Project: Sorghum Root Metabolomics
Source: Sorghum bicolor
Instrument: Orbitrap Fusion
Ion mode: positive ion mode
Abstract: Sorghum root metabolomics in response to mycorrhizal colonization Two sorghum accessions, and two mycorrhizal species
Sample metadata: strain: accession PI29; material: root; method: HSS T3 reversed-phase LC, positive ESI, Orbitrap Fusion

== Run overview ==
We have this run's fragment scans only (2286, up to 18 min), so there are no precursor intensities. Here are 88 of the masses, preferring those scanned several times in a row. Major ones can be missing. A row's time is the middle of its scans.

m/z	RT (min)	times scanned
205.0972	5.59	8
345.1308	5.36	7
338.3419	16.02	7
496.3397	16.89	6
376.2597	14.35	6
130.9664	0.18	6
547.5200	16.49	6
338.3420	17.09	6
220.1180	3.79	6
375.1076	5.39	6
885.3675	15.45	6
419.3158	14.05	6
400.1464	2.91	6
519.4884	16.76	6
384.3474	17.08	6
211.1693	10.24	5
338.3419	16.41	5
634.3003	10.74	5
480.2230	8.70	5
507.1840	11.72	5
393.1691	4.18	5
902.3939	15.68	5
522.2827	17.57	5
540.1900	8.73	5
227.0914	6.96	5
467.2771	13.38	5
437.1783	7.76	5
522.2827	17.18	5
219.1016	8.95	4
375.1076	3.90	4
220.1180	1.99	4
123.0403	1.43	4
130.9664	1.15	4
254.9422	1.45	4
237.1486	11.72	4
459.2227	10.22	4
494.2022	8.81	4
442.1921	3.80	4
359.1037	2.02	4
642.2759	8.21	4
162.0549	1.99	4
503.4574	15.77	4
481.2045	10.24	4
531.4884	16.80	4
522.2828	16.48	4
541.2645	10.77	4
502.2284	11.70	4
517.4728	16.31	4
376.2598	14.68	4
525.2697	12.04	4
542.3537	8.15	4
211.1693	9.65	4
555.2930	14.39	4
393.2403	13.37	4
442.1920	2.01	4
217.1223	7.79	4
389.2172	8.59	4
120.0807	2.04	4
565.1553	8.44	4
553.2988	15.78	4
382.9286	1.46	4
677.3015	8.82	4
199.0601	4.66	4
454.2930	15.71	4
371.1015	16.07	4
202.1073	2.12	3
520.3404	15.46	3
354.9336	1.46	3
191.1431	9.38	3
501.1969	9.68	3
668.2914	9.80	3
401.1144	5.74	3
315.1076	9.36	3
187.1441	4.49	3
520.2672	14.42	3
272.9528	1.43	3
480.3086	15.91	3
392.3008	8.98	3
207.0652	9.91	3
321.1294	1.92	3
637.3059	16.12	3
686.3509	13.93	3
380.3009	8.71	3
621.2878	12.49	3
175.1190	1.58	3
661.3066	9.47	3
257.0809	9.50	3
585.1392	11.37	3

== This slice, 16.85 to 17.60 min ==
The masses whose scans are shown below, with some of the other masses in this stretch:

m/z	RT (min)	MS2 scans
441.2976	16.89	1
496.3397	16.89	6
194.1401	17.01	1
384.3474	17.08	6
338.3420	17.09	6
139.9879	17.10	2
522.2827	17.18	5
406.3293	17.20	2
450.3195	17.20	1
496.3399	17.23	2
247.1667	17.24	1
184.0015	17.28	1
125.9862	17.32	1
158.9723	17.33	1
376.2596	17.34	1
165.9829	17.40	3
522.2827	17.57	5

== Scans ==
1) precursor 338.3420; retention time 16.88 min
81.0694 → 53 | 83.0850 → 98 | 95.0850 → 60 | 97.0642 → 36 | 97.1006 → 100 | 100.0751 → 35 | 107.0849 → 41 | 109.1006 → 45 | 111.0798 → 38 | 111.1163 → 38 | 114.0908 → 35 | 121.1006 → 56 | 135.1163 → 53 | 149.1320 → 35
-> Ion formula C22H44NO+; adduct and structure open. Estimated probability 1.00. Likely class: Fatty Acyls.
Annotated peaks: 149.1320 C11H17+ | 135.1163 C10H15+ | 121.1006 C9H13+ | 114.0908 C6H12NO+ | 111.1163 C8H15+ | 111.0798 C7H11O+ | 109.1006 C8H13+ | 107.0849 C8H11+ | 100.0751 C5H10NO+ | 97.1006 C7H13+ | 97.0642 C6H9O+ | 95.0850 C7H11+ | 83.0850 C6H11+ | 81.0694 C6H9+

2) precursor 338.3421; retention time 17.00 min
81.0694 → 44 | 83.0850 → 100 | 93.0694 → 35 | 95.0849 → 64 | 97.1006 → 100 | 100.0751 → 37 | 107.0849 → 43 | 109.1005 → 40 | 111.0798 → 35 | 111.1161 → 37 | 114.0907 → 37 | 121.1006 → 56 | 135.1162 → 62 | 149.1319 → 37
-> Ion formula C22H44NO+; adduct and structure open. Estimated probability 1.00. Likely class: Fatty Acyls.
Annotated peaks: 149.1319 C11H17+ | 135.1162 C10H15+ | 121.1006 C9H13+ | 114.0907 C6H12NO+ | 111.1161 C8H15+ | 111.0798 C7H11O+ | 109.1005 C8H13+ | 107.0849 C8H11+ | 100.0751 C5H10NO+ | 97.1006 C7H13+ | 95.0849 C7H11+ | 93.0694 C7H9+ | 83.0850 C6H11+ | 81.0694 C6H9+

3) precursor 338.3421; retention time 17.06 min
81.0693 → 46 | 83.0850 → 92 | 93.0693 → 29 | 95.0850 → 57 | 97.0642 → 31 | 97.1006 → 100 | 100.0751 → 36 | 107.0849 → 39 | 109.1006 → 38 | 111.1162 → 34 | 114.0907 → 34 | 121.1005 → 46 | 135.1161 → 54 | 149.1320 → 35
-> Ion formula C22H44NO+; adduct and structure open. Estimated probability 1.00. Likely class: Fatty Acyls.
Annotated peaks: 149.1320 C11H17+ | 135.1161 C10H15+ | 121.1005 C9H13+ | 114.0907 C6H12NO+ | 111.1162 C8H15+ | 109.1006 C8H13+ | 107.0849 C8H11+ | 100.0751 C5H10NO+ | 97.1006 C7H13+ | 97.0642 C6H9O+ | 95.0850 C7H11+ | 93.0693 C7H9+ | 83.0850 C6H11+ | 81.0693 C6H9+

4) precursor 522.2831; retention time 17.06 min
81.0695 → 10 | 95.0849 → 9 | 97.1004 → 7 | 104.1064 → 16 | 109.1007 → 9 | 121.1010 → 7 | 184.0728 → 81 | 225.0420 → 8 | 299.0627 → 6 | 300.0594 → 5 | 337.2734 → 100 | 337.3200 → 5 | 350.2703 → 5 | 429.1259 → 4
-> Likely formula C24H44NO9P ([M+H]+, ion C24H45NO9P+). Estimated probability 0.94. Likely class: Glycerophospholipids.
Annotated peaks: 184.0728 C5H15NO4P+ | 121.1010 C9H13+ | 109.1007 C8H13+ | 104.1064 C5H14NO+ | 97.1004 C7H13+ | 95.0849 C7H11+ | 81.0695 C6H9+

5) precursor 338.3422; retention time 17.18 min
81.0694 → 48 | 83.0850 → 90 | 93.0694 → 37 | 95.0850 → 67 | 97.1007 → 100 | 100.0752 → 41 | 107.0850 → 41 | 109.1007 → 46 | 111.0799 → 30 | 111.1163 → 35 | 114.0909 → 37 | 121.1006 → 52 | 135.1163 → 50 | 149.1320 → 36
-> Ion formula C22H44NO+; adduct and structure open. Estimated probability 1.00. Likely class: Fatty Acyls.
Annotated peaks: 149.1320 C11H17+ | 135.1163 C10H15+ | 121.1006 C9H13+ | 114.0909 C6H12NO+ | 111.1163 C8H15+ | 111.0799 C7H11O+ | 109.1007 C8H13+ | 107.0850 C8H11+ | 100.0752 C5H10NO+ | 97.1007 C7H13+ | 95.0850 C7H11+ | 93.0694 C7H9+ | 83.0850 C6H11+ | 81.0694 C6H9+

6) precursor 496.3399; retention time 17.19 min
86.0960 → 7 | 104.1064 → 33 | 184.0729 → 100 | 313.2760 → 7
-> [M+H]+ of LPC 16:0, C24H50NO7P (rule-based lipid annotation). Branching and the place of the chain on the backbone are not determined.
Annotated peaks: 184.0729 C5H15NO4P+ | 104.1064 C5H14NO+ | 86.0960 C5H12N+

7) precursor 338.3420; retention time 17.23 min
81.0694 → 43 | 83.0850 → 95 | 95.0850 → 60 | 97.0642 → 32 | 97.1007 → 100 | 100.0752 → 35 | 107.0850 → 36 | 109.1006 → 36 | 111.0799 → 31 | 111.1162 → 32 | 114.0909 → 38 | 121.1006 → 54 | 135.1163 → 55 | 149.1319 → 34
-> Ion formula C22H44NO+; adduct and structure open. Estimated probability 1.00. Likely class: Fatty Acyls.
Annotated peaks: 149.1319 C11H17+ | 135.1163 C10H15+ | 121.1006 C9H13+ | 114.0909 C6H12NO+ | 111.1162 C8H15+ | 111.0799 C7H11O+ | 109.1006 C8H13+ | 107.0850 C8H11+ | 100.0752 C5H10NO+ | 97.1007 C7H13+ | 97.0642 C6H9O+ | 95.0850 C7H11+ | 83.0850 C6H11+ | 81.0694 C6H9+

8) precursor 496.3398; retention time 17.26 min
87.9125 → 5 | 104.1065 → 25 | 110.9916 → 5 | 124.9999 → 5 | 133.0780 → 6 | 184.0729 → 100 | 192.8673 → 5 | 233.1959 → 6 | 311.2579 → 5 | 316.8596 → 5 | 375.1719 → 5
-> Level 3: LPC 16:0 | C24H50NO7P | [M+H]+. The spectrum gives chain length, not branching or attachment site.
Annotated peaks: 184.0729 C5H15NO4P+ | 124.9999 C2H6O4P+ | 104.1065 C5H14NO+

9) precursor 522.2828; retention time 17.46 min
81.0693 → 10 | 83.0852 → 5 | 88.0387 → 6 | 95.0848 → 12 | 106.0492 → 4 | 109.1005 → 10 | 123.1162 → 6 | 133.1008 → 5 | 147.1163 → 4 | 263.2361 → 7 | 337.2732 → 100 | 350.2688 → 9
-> Ion formula C24H45NO9P+; adduct and structure open. Estimated probability 1.00.
Annotated peaks: 337.2732 C21H37O3+ | 263.2361 C18H31O+ | 147.1163 C11H15+ | 133.1008 C10H13+ | 123.1162 C9H15+ | 109.1005 C8H13+ | 106.0492 C3H8NO3+ | 95.0848 C7H11+ | 88.0387 C3H6NO2+ | 83.0852 C6H11+ | 81.0693 C6H9+

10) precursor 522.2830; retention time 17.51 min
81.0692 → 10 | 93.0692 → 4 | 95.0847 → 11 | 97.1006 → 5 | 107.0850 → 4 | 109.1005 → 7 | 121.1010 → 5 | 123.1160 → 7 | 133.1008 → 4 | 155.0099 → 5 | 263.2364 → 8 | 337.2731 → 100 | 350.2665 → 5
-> Ion formula C24H45NO9P+; adduct and structure open. Estimated probability 1.00.
Annotated peaks: 350.2665 C21H36NO3+ | 337.2731 C21H37O3+ | 263.2364 C18H31O+ | 155.0099 C3H8O5P+ | 133.1008 C10H13+ | 123.1160 C9H15+ | 121.1010 C9H13+ | 109.1005 C8H13+ | 107.0850 C8H11+ | 97.1006 C7H13+ | 95.0847 C7H11+ | 93.0692 C7H9+ | 81.0692 C6H9+

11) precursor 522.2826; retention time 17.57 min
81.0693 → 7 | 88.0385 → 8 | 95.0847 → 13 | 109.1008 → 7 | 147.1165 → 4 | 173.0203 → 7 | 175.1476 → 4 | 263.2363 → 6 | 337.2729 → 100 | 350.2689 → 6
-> Ion formula C24H45NO9P+; adduct and structure open. Estimated probability 1.00. Likely class: Glycerophospholipids.
Annotated peaks: 337.2729 C21H37O3+ | 263.2363 C18H31O+ | 175.1476 C13H19+ | 173.0203 C3H10O6P+ | 147.1165 C11H15+ | 109.1008 C8H13+ | 95.0847 C7H11+ | 88.0385 C3H6NO2+ | 81.0693 C6H9+

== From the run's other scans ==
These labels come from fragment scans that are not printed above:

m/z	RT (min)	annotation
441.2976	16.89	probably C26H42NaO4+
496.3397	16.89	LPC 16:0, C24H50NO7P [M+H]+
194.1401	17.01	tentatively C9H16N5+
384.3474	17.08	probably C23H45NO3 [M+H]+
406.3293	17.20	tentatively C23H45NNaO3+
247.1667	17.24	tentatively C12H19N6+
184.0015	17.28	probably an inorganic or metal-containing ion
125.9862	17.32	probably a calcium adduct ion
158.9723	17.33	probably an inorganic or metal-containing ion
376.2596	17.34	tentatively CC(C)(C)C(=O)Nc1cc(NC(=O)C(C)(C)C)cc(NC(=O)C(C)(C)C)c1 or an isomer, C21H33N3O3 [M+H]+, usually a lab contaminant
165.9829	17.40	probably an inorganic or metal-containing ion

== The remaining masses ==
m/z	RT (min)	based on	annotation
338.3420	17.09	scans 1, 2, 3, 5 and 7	C22H44NO+
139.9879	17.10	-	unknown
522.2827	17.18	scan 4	probably C24H44NO9P [M+H]+
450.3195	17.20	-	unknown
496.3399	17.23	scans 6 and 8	LPC 16:0, C24H50NO7P [M+H]+
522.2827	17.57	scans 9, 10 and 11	C24H45NO9P+